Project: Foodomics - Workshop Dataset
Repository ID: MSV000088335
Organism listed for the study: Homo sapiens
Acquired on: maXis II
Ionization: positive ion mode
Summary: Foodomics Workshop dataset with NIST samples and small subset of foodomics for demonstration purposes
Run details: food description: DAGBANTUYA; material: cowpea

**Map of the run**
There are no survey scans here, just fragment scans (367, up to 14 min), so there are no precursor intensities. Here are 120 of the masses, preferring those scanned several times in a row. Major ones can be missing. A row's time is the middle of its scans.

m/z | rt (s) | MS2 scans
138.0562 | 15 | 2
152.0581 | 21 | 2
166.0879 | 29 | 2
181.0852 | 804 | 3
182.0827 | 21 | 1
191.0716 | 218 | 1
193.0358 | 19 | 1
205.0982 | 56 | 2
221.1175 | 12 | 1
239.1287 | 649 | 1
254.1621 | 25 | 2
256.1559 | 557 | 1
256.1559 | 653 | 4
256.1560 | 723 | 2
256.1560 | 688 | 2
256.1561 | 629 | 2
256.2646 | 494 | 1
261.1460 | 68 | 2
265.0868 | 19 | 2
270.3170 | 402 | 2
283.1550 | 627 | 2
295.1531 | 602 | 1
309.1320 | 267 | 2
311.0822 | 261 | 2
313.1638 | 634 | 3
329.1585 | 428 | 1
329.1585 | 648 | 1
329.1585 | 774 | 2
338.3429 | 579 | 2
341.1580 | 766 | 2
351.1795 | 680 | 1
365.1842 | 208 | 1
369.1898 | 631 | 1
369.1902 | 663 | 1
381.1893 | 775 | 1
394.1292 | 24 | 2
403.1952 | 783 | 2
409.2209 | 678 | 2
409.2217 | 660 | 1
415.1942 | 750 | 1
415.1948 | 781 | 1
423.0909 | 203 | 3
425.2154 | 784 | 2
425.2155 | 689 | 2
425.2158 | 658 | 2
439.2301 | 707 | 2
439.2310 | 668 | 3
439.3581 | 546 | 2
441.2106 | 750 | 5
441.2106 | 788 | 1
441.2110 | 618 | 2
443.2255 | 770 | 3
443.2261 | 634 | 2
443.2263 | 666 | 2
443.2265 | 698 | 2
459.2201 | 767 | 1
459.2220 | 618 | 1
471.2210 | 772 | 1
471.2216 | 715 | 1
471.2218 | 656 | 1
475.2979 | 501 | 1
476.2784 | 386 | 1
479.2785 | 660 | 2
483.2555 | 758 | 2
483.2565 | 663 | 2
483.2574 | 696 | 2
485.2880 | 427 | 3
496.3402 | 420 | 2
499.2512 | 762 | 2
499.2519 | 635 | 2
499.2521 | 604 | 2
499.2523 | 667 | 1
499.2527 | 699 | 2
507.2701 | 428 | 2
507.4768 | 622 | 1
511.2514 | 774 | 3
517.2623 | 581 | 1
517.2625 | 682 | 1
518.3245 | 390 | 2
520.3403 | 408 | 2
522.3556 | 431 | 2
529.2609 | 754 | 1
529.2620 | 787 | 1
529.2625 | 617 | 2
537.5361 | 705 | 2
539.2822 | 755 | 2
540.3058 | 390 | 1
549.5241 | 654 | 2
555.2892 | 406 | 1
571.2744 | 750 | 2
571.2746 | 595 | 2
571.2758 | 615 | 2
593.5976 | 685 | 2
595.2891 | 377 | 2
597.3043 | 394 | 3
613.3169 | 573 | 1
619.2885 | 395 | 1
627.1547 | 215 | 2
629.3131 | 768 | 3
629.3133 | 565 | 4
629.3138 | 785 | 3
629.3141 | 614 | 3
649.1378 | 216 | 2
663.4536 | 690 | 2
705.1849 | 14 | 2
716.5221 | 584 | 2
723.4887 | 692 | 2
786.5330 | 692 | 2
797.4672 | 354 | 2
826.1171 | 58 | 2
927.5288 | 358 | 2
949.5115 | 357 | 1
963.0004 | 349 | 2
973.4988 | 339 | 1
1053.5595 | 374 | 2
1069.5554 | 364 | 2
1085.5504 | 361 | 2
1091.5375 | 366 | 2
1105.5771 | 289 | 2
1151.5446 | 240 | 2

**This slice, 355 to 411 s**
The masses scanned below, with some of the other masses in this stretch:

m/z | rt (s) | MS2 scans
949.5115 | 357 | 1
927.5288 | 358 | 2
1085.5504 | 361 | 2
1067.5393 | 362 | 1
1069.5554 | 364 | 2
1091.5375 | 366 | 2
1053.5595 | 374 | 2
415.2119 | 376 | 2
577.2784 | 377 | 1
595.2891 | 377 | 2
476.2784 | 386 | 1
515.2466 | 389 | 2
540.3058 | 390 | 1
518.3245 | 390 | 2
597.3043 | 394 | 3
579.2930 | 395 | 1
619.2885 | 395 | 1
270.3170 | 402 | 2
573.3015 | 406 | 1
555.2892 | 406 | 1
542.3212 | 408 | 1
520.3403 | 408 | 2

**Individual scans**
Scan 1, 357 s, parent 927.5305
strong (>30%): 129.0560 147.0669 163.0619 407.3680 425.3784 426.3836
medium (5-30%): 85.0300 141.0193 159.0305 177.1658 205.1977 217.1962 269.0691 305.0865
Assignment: Ion C48H79O17+, likely [M+H]+ of C48H78O17; structure open. (p = 0.98). Class: Organooxygen compounds.
Peak assignments: 85.0300: C4H5O2+; 129.0560: C6H9O3+; 141.0193: C6H5O4+; 147.0669: C6H11O4+; 159.0305: C6H7O5+; 163.0619: C6H11O5+; 177.1658: C13H21+; 205.1977: C15H25+; 217.1962: C16H25+; 269.0691: C12H13O7+; 407.3680: C30H47+; 425.3784: C30H49O+

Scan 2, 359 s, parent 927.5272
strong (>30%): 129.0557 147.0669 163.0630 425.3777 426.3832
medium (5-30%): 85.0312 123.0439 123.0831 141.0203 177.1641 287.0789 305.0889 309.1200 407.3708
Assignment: Ion C48H79O17+, likely [M+H]+ of C48H78O17; structure open. (p = 0.94). Class: Organooxygen compounds.
Peak assignments: 129.0557: C6H9O3+; 141.0203: C6H5O4+; 147.0669: C6H11O4+; 163.0630: C6H11O5+; 177.1641: C13H21+; 287.0789: C12H15O8+; 305.0889: C12H17O9+; 309.1200: C12H21O9+; 407.3708: C30H47+; 425.3777: C30H49O+

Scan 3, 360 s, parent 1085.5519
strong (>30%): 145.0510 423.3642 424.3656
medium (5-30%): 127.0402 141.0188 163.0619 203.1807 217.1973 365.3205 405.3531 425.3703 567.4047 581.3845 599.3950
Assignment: Tentatively CC1=C(O)C(=O)CC(OC2CC(C)(C)CC3C4=CCC5C6(C)CCC(OC7OC(C(=O)O)C(O)C(O)C7OC7OC(CO)C(O)C(O)C7OC7OC(CO)C(O)C(O)C7O)C(C)(CO)C6CCC5(C)C4(C)CCC23C)O1 or a related isomer (C54H84O22, [M+H]+). (p = 0.70). Class: Prenol lipids.
Peak assignments: 127.0402: C6H7O3+; 141.0188: C6H5O4+; 145.0510: C6H9O4+; 163.0619: C6H11O5+; 203.1807: C15H23+; 217.1973: C16H25+; 365.3205: C27H41+; 405.3531: C30H45+; 423.3642: C30H47O+; 599.3950: C36H55O7+

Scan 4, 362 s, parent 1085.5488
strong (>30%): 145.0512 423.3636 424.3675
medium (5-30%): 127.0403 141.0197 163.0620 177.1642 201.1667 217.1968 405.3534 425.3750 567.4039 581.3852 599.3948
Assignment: Tentatively CC1=C(O)C(=O)CC(OC2CC(C)(C)CC3C4=CCC5C6(C)CCC(OC7OC(C(=O)O)C(O)C(O)C7OC7OC(CO)C(O)C(O)C7OC7OC(CO)C(O)C(O)C7O)C(C)(CO)C6CCC5(C)C4(C)CCC23C)O1 or a related isomer (C54H84O22, [M+H]+). (p = 0.70). Class: Prenol lipids.
Peak assignments: 127.0403: C6H7O3+; 141.0197: C6H5O4+; 145.0512: C6H9O4+; 163.0620: C6H11O5+; 177.1642: C13H21+; 201.1667: C15H21+; 217.1968: C16H25+; 405.3534: C30H45+; 423.3636: C30H47O+; 599.3948: C36H55O7+

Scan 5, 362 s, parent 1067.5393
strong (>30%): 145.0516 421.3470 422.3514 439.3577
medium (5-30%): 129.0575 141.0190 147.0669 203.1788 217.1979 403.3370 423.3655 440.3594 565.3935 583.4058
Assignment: Best ion formula, uncertain: C54H83O21+. (p = 0.55).
Peak assignments: 129.0575: C6H9O3+; 141.0190: C6H5O4+; 145.0516: C6H9O4+; 147.0669: C6H11O4+; 217.1979: C16H25+; 403.3370: C30H43+; 421.3470: C30H45O+; 423.3655: C30H47O+; 439.3577: C30H47O2+

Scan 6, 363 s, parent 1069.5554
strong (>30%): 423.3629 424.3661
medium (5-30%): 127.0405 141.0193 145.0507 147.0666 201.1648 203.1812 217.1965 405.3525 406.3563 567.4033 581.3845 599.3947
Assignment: Likely Soyasaponin bg, CC1=C(O)C(=O)CC(OC2CC(C)(C)CC3C4=CCC5C6(C)CCC(OC7OC(C(=O)O)C(O)C(O)C7OC7OC(CO)C(O)C(O)C7OC7OC(C)C(O)C(O)C7O)C(C)(CO)C6CCC5(C)C4(C)CCC23C)O1 or a close isomer (C54H84O21, [M+H]+). (p = 0.72).
Peak assignments: 127.0405: C6H7O3+; 141.0193: C6H5O4+; 145.0507: C6H9O4+; 147.0666: C6H11O4+; 201.1648: C15H21+; 203.1812: C15H23+; 217.1965: C16H25+; 405.3525: C30H45+; 423.3629: C30H47O+; 599.3947: C36H55O7+

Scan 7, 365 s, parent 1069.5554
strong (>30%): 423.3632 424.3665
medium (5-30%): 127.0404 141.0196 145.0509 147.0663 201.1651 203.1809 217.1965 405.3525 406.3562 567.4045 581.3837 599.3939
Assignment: Likely Soyasaponin bg, CC1=C(O)C(=O)CC(OC2CC(C)(C)CC3C4=CCC5C6(C)CCC(OC7OC(C(=O)O)C(O)C(O)C7OC7OC(CO)C(O)C(O)C7OC7OC(C)C(O)C(O)C7O)C(C)(CO)C6CCC5(C)C4(C)CCC23C)O1 or a close isomer (C54H84O21, [M+H]+). (p = 0.72).
Peak assignments: 127.0404: C6H7O3+; 141.0196: C6H5O4+; 145.0509: C6H9O4+; 147.0663: C6H11O4+; 201.1651: C15H21+; 203.1809: C15H23+; 217.1965: C16H25+; 405.3525: C30H45+; 423.3632: C30H47O+; 599.3939: C36H55O7+

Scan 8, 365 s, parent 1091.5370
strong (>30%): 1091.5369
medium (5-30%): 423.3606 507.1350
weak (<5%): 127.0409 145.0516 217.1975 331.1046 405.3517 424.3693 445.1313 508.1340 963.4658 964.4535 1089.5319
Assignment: Elutes with scan 6, and the two masses fit one molecule, C54H84O21, as [M+H]+ there and [M+Na]+ here. Tentatively Soyasaponin bg, CC1=C(O)C(=O)CC(OC2CC(C)(C)CC3C4=CCC5C6(C)CCC(OC7OC(C(=O)O)C(O)C(O)C7OC7OC(CO)C(O)C(O)C7OC7OC(C)C(O)C(O)C7O)C(C)(CO)C6CCC5(C)C4(C)CCC23C)O1 or a related isomer (C54H84O21, [M+Na]+). (p = 0.69). Class: Prenol lipids.
Peak assignments: 127.0409: C6H7O3+; 145.0516: C6H9O4+; 217.1975: C16H25+; 423.3606: C28H48NaO+

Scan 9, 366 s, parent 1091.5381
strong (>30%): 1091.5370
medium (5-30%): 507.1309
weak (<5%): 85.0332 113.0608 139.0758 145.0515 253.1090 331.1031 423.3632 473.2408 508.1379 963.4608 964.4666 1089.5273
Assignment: Appears at about the same time as scan 6, and together they fit one molecule, C54H84O21, as [M+H]+ there and [M+Na]+ here. Likely Soyasaponin bg, CC1=C(O)C(=O)CC(OC2CC(C)(C)CC3C4=CCC5C6(C)CCC(OC7OC(C(=O)O)C(O)C(O)C7OC7OC(CO)C(O)C(O)C7OC7OC(C)C(O)C(O)C7O)C(C)(CO)C6CCC5(C)C4(C)CCC23C)O1 or a close isomer (C54H84O21, [M+Na]+). (p = 0.81).
Peak assignments: 113.0608: C6H9O2+; 145.0515: C6H9O4+

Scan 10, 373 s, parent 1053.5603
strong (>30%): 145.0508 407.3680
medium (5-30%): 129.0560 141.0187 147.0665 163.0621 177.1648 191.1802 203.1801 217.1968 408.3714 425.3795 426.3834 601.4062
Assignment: Tentatively CC1OC(OC2C(OC3C(OC4CCC5(C)C(CCC6(C)C5CC=C5C7CC(C)(C)CC(O)C7(C)CCC56C)C4(C)C)OC(C(=O)O)C(O)C3O)OC(CO)C(O)C2OC2OC(CO)C(O)C(O)C2O)C(O)C(O)C1O or a related isomer (C54H88O22, [M+H-2H2O]+). (p = 0.51).
Ranked candidates for C54H88O22 [M+H-2H2O]+: CC1OC(OC2C(OC3C(OC4CCC5(C)C(CCC6(C)C5CC=C5C7CC(C)(C)CC(O)C7(C)CCC56C)C4(C)C)OC(C(=O)O)C(O)C3O)OC(CO)C(O)C2OC2OC(CO)C(O)C(O)C2O)C(O)C(O)C1O: 8%; CC1OC(OC2C(OC3C(OC4CCC5(C)C(CCC6(C)C5CC=C5C7CC(C)(C)CC(OC8OC(CO)C(O)C(O)C8O)C7(C)CCC56C)C4(C)C)OC(C(=O)O)C(O)C3O)OC(CO)C(O)C2O)C(O)C(O)C1O: 5%; none of these: 87%
Peak assignments: 129.0560: C6H9O3+; 141.0187: C6H5O4+; 145.0508: C6H9O4+; 147.0665: C6H11O4+; 163.0621: C6H11O5+; 177.1648: C13H21+; 191.1802: C14H23+; 203.1801: C15H23+; 217.1968: C16H25+; 407.3680: C30H47+; 425.3795: C30H49O+; 601.4062: C32H57O10+

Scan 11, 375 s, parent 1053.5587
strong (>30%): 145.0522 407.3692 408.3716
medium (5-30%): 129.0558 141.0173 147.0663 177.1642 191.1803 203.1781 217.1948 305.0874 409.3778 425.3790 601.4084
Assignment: Tentatively CC1OC(OC2C(OC3C(OC4CCC5(C)C(CCC6(C)C5CC=C5C7CC(C)(C)CC(O)C7(C)CCC56C)C4(C)C)OC(C(=O)O)C(O)C3O)OC(CO)C(O)C2OC2OC(CO)C(O)C(O)C2O)C(O)C(O)C1O or a related isomer (C54H88O22, [M+H-2H2O]+). (p = 0.51).
Ranked candidates for C54H88O22 [M+H-2H2O]+: CC1OC(OC2C(OC3C(OC4CCC5(C)C(CCC6(C)C5CC=C5C7CC(C)(C)CC(O)C7(C)CCC56C)C4(C)C)OC(C(=O)O)C(O)C3O)OC(CO)C(O)C2OC2OC(CO)C(O)C(O)C2O)C(O)C(O)C1O: 8%; CC1OC(OC2C(OC3C(OC4CCC5(C)C(CCC6(C)C5CC=C5C7CC(C)(C)CC(OC8OC(CO)C(O)C(O)C8O)C7(C)CCC56C)C4(C)C)OC(C(=O)O)C(O)C3O)OC(CO)C(O)C2O)C(O)C(O)C1O: 5%; none of these: 87%
Peak assignments: 129.0558: C6H9O3+; 145.0522: C6H9O4+; 147.0663: C6H11O4+; 177.1642: C13H21+; 191.1803: C14H23+; 217.1948: C16H25+; 407.3692: C30H47+; 425.3790: C30H49O+

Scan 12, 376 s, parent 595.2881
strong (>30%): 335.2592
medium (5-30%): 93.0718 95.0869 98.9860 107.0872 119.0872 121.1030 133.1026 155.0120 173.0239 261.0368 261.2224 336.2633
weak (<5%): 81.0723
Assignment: Probably LPI 18:3, C27H47O12P, as [M+H]+. (p = 0.77).
Peak assignments: 81.0723: C6H9+; 93.0718: C7H9+; 95.0869: C7H11+; 98.9860: H4O4P+; 107.0872: C8H11+; 119.0872: C9H11+; 121.1030: C9H13+; 133.1026: C10H13+; 155.0120: C3H8O5P+; 261.2224: C18H29O+; 335.2592: C21H35O3+

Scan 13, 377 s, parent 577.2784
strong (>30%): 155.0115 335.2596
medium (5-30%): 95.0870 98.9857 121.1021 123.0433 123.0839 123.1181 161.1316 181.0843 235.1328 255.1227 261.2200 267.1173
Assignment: Tentatively the lipid LPI 18:3 (C27H47O12P, [M+H-H2O]+). This ion alone may not settle the call. (p = 0.52).
Peak assignments: 95.0870: C7H11+; 98.9857: H4O4P+; 121.1021: C9H13+; 123.1181: C9H15+; 155.0115: C3H8O5P+; 235.1328: C14H19O3+; 335.2596: C21H35O3+

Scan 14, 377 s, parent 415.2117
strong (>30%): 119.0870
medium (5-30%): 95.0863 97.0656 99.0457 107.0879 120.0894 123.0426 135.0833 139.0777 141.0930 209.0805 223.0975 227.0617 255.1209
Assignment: Best ion formula, uncertain: C24H31O6+. (p = 0.53).
Ranked candidates: COCC(Cc1ccc(OC)c(OC)c1)C(COC)Cc1cc(OC)c2c(c1)OCO2 as [M+H-H2O]+: 12%; Dimethyldibenzylidene sorbitol, Cc1ccc(C2OC3COC(c4ccc(C)c(C)c4)OC3C(C(O)CO)O2)cc1C as [M+H]+: 8%; none of these: 80%
Peak assignments: 95.0863: C7H11+; 97.0656: C6H9O+; 99.0457: C5H7O2+; 107.0879: C8H11+; 119.0870: C9H11+; 135.0833: C9H11O+; 139.0777: C8H11O2+; 141.0930: C8H13O2+; 223.0975: C12H15O4+

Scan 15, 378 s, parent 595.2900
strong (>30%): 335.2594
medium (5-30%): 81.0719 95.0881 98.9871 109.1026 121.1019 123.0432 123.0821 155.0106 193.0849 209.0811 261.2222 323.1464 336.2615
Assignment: Tentatively the lipid LPI 18:3 (C27H47O12P, [M+H]+). (p = 0.59).
Peak assignments: 81.0719: C6H9+; 95.0881: C7H11+; 109.1026: C8H13+; 121.1019: C9H13+; 155.0106: C3H8O5P+; 261.2222: C18H29O+; 335.2594: C21H35O3+

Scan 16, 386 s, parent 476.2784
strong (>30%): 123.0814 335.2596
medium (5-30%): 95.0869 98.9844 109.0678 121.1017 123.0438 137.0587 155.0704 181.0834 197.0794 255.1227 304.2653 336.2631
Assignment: [M+H]+ of LPE 18:3, C23H42NO7P (rule-based lipid annotation). Double-bond position and branching are not determined.
Peak assignments: 95.0869: C7H11+; 98.9844: H4O4P+; 121.1017: C9H13+; 155.0704: C8H11O3+; 304.2653: C20H34NO+; 335.2596: C21H35O3+

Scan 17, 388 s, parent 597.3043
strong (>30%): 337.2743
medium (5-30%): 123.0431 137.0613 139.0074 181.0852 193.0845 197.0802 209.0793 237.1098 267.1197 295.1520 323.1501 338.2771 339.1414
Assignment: Tentatively the lipid LPI 18:2 (C27H49O12P, [M+H]+). A better scan would help confirm this. (p = 0.62).
Peak assignments: 323.1501: C17H23O6+; 337.2743: C21H37O3+

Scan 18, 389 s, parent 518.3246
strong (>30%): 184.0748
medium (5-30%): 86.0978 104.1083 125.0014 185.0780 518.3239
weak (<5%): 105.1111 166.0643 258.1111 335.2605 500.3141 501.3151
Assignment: [M+H]+ of LPC 18:3, C26H48NO7P (rule-based lipid annotation). The chain is known only by its carbons and double bonds.
Peak assignments: 86.0978: C5H12N+; 104.1083: C5H14NO+; 125.0014: C2H6O4P+; 184.0748: C5H15NO4P+; 500.3141: C26H47NO6P+; 518.3239: precursor

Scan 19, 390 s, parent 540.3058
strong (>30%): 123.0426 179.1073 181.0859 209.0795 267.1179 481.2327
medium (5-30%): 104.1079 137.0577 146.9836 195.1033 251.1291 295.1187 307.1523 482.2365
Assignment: Appears at about the same time as scan 18, and together they fit one molecule, C26H48NO7P, as [M+H]+ there and [M+Na]+ here. Probably LPC 18:3, C26H48NO7P, as [M+Na]+. This ion alone may not settle the call. (p = 0.77).
Peak assignments: 104.1079: C5H14NO+; 146.9836: C2H5NaO4P+; 481.2327: C23H39NaO7P+

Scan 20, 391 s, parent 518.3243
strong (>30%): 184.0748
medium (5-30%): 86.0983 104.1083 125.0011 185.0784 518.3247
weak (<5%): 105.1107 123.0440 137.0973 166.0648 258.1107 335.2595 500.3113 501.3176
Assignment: Level 3: LPC 18:3 | C26H48NO7P | [M+H]+. Double-bond position and branching are not determined.
Peak assignments: 86.0983: C5H12N+; 104.1083: C5H14NO+; 125.0011: C2H6O4P+; 184.0748: C5H15NO4P+; 518.3247: precursor

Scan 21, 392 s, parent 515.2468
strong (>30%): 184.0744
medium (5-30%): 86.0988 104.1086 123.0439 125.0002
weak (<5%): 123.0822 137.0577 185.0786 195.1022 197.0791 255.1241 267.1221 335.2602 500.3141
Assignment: Fragments with one fitting formula: 104.1086 C5H14NO+, 86.0988 C5H12N+.

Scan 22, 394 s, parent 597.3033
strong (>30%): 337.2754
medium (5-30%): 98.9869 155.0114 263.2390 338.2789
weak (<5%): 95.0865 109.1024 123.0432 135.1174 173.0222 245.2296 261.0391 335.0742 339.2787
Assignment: Tentatively the lipid LPI 18:2 (C27H49O12P, [M+H]+). (p = 0.66).
Peak assignments: 95.0865: C7H11+; 98.9869: H4O4P+; 109.1024: C8H13+; 155.0114: C3H8O5P+; 173.0222: C3H10O6P+; 263.2390: C18H31O+; 337.2754: C21H37O3+

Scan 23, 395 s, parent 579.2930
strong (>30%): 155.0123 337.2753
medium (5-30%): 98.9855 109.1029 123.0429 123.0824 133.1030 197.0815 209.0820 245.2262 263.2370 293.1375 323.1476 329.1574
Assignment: Appears at about the same time as scan 17, and together they fit one molecule, C27H49O12P, as [M+H]+ there and [M+H-H2O]+ here. That would make the ion C27H48O11P+.
Peak assignments: 98.9855: H4O4P+; 109.1029: C8H13+; 133.1030: C10H13+; 155.0123: C3H8O5P+; 245.2262: C18H29+; 263.2370: C18H31O+; 293.1375: C23H17+; 329.1574: C16H26O5P+; 337.2753: C21H37O3+

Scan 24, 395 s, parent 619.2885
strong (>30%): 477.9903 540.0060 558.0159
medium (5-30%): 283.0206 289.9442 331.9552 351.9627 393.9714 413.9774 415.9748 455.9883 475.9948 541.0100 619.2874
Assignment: Appears at about the same time as scan 17, and the two masses fit one molecule, C27H49O12P, as [M+H]+ there and [M+Na]+ here. That would make the ion C27H49NaO12P+.

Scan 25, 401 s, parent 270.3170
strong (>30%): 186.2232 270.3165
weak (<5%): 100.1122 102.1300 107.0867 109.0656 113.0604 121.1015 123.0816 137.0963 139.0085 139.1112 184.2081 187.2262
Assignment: The ion is C18H40N+. (p = 1.00). Class: Organonitrogen compounds.
Peak assignments: 184.2081: C12H26N+; 186.2232: C12H28N+; 270.3165: precursor

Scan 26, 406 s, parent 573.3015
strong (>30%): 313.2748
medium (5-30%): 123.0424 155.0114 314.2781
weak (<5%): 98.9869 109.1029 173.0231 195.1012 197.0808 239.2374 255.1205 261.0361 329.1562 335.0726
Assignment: Probably LPI 16:0, C25H49O12P, as [M+H]+. (p = 0.71).
Peak assignments: 155.0114: C3H8O5P+; 313.2748: C19H37O3+

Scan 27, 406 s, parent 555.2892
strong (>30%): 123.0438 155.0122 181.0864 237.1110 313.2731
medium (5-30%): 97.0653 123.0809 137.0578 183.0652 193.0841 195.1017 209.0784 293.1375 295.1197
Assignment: Ranked ion formulas (unconfirmed): C30H44NaO8+ 0.08.

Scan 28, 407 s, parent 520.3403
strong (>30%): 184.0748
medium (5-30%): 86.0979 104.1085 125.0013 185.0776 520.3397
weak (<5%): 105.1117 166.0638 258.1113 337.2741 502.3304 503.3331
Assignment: Level 3: LPC 18:2 | C26H50NO7P | [M+H]+.
Peak assignments: 86.0979: C5H12N+; 104.1085: C5H14NO+; 125.0013: C2H6O4P+; 184.0748: C5H15NO4P+; 502.3304: C26H49NO6P+; 520.3397: precursor

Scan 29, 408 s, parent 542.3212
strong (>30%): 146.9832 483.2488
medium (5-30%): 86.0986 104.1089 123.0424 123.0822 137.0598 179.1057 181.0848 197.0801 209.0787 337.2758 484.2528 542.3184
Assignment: Appears at about the same time as scan 28, and the two masses fit one molecule, C26H50NO7P, as [M+H]+ there and [M+Na]+ here. Tentatively the lipid LPC 18:2 (C26H50NO7P, [M+Na]+). (p = 0.56).
Peak assignments: 86.0986: C5H12N+; 104.1089: C5H14NO+; 146.9832: C2H5NaO4P+; 181.0848: C8H14NaO3+; 483.2488: C23H41NaO7P+

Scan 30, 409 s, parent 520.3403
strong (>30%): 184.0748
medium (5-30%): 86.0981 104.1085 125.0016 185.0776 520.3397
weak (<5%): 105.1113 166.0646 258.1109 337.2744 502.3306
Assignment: Level 3: LPC 18:2 | C26H50NO7P | [M+H]+.
Peak assignments: 86.0981: C5H12N+; 104.1085: C5H14NO+; 125.0016: C2H6O4P+; 184.0748: C5H15NO4P+; 520.3397: precursor

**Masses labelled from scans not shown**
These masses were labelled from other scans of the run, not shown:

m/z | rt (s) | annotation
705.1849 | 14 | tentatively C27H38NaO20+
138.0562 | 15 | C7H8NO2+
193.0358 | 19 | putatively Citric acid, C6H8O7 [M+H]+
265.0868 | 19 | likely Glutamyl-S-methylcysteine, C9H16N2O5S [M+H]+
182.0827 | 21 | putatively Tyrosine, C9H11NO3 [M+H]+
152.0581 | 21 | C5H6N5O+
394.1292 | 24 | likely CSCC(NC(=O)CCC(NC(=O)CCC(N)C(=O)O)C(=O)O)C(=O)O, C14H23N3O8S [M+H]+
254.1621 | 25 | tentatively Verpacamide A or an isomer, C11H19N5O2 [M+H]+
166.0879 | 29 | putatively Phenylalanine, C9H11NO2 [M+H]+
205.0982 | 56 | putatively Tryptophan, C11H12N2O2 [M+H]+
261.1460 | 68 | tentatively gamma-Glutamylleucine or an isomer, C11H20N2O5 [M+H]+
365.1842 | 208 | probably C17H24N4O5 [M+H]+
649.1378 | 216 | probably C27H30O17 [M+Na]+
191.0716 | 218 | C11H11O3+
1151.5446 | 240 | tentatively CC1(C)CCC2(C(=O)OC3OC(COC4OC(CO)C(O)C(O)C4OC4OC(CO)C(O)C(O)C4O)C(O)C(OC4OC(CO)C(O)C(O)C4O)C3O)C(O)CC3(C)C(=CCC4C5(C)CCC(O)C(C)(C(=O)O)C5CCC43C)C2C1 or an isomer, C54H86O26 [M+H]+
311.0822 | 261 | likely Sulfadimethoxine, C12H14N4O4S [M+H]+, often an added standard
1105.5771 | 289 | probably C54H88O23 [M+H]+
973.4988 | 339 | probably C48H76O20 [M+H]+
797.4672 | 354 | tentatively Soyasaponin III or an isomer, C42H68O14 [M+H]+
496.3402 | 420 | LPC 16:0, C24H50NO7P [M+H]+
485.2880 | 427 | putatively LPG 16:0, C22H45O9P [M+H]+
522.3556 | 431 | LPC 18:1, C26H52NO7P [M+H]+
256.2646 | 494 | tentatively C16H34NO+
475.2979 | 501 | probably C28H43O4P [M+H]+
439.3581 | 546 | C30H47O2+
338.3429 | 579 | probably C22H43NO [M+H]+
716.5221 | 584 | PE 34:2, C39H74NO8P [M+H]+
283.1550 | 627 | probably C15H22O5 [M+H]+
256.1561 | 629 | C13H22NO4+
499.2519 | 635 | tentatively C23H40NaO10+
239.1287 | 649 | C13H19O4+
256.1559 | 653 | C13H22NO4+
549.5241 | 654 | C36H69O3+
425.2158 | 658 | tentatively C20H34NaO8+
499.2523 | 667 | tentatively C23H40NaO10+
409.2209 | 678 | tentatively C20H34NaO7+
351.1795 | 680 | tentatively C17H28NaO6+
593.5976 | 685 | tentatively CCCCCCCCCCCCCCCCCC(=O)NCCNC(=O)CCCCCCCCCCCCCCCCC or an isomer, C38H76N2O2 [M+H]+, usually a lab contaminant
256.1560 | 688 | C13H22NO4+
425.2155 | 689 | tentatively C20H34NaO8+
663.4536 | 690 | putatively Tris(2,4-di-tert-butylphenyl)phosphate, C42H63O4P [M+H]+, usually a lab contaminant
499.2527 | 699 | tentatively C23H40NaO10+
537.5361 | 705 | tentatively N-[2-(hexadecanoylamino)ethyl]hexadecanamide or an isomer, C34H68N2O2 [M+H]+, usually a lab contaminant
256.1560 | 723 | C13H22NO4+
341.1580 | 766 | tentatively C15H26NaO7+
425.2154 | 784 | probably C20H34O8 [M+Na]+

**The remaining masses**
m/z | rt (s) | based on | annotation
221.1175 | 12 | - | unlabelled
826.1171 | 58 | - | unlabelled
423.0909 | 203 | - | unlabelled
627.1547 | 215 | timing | probably [M+H]+ of the molecule that gives 649.1378 (C27H30O17)
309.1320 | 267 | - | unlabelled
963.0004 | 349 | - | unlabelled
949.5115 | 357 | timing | probably [M+Na]+ of the molecule that gives 927.5288 (C48H78O17)
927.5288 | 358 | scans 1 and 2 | probably C48H78O17 [M+H]+
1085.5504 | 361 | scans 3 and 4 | tentatively CC1=C(O)C(=O)CC(OC2CC(C)(C)CC3C4=CCC5C6(C)CCC(OC7OC(C(=O)O)C(O)C(O)C7OC7OC(CO)C(O)C(O)C7OC7OC(CO)C(O)C(O)C7O)C(C)(CO)C6CCC5(C)C4(C)CCC23C)O1 or an isomer, C54H84O22 [M+H]+
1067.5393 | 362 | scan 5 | tentatively C54H83O21+
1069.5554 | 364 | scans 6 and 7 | likely Soyasaponin bg or an isomer, C54H84O21 [M+H]+
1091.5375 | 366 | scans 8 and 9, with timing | probably [M+Na]+ of the molecule that gives 1069.5554 (likely Soyasaponin bg or an isomer)
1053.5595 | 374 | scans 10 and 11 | tentatively CC1OC(OC2C(OC3C(OC4CCC5(C)C(CCC6(C)C5CC=C5C7CC(C)(C)CC(O)C7(C)CCC56C)C4(C)C)OC(C(=O)O)C(O)C3O)OC(CO)C(O)C2OC2OC(CO)C(O)C(O)C2O)C(O)C(O)C1O or an isomer, C54H88O22 [M+H-2H2O]+
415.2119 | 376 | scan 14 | tentatively C24H31O6+
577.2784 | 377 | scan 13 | tentatively LPI 18:3, C27H47O12P [M+H-H2O]+
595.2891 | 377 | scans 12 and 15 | likely LPI 18:3, C27H47O12P [M+H]+
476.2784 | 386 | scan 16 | LPE 18:3, C23H42NO7P [M+H]+
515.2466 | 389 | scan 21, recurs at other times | unlabelled (perhaps background, or a peak's tail)
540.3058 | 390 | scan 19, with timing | probably [M+Na]+ of the molecule that gives 518.3245 (LPC 18:3)
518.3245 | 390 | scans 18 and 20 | LPC 18:3, C26H48NO7P [M+H]+
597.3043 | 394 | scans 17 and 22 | tentatively LPI 18:2, C27H49O12P [M+H]+
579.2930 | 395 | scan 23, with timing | probably [M+H-H2O]+ of the molecule that gives 597.3043 (tentatively LPI 18:2)
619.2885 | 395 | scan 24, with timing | probably [M+Na]+ of the molecule that gives 597.3043 (tentatively LPI 18:2)
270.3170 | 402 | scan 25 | C18H40N+
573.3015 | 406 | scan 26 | likely LPI 16:0, C25H49O12P [M+H]+
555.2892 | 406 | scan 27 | unlabelled
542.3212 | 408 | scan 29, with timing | probably [M+Na]+ of the molecule that gives 520.3403 (LPC 18:2)
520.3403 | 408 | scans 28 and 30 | LPC 18:2, C26H50NO7P [M+H]+
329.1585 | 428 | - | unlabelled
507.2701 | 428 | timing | probably [M+Na]+ of the molecule that gives 485.2880 (putatively LPG 16:0)
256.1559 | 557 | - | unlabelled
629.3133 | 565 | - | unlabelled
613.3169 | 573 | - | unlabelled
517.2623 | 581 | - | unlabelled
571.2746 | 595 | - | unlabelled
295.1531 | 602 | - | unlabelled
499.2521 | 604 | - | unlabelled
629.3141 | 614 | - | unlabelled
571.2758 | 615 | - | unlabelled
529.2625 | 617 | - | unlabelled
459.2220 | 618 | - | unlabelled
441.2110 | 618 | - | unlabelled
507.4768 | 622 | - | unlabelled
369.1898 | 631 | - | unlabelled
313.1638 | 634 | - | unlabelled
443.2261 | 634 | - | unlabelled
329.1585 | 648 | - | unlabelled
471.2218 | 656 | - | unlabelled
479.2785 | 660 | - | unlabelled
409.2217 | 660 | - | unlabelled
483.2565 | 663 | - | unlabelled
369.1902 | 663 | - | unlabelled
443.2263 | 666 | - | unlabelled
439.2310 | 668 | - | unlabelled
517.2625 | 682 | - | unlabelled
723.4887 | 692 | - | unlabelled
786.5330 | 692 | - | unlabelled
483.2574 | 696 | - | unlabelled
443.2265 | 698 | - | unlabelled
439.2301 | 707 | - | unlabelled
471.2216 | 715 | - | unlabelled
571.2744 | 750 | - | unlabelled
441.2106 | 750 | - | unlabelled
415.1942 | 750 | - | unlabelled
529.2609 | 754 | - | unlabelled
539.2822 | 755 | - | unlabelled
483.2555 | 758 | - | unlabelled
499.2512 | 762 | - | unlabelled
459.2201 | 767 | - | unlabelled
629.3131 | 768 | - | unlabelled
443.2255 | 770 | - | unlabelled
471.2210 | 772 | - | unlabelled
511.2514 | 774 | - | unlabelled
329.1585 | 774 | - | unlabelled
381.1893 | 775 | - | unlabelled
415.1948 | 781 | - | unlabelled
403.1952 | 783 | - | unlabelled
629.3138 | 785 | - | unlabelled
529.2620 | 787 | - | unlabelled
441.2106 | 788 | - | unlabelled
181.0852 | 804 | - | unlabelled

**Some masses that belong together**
- At 216 s, 2 masses probably come from one molecule, C27H30O17: 649.1378 [M+Na]+ and 627.1547 [M+H]+.
- At 358 s, 2 masses probably come from one molecule, C48H78O17: 927.5288 [M+H]+ and 949.5115 [M+Na]+.
- At 364 s, 2 masses probably come from one molecule, likely Soyasaponin bg or an isomer (C54H84O21): 1069.5554 [M+H]+ and 1091.5375 [M+Na]+.
- At 390 s, 2 masses probably come from one molecule, LPC 18:3 (C26H48NO7P): 518.3245 [M+H]+ and 540.3058 [M+Na]+.
- At 394 s, 3 masses probably come from one molecule, tentatively LPI 18:2 (C27H49O12P): 597.3043 [M+H]+, 619.2885 [M+Na]+ and 579.2930 [M+H-H2O]+.
- At 408 s, 2 masses probably come from one molecule, LPC 18:2 (C26H50NO7P): 520.3403 [M+H]+ and 542.3212 [M+Na]+.
- At 427 s, 2 masses probably come from one molecule, putatively LPG 16:0 (C22H45O9P): 485.2880 [M+H]+ and 507.2701 [M+Na]+.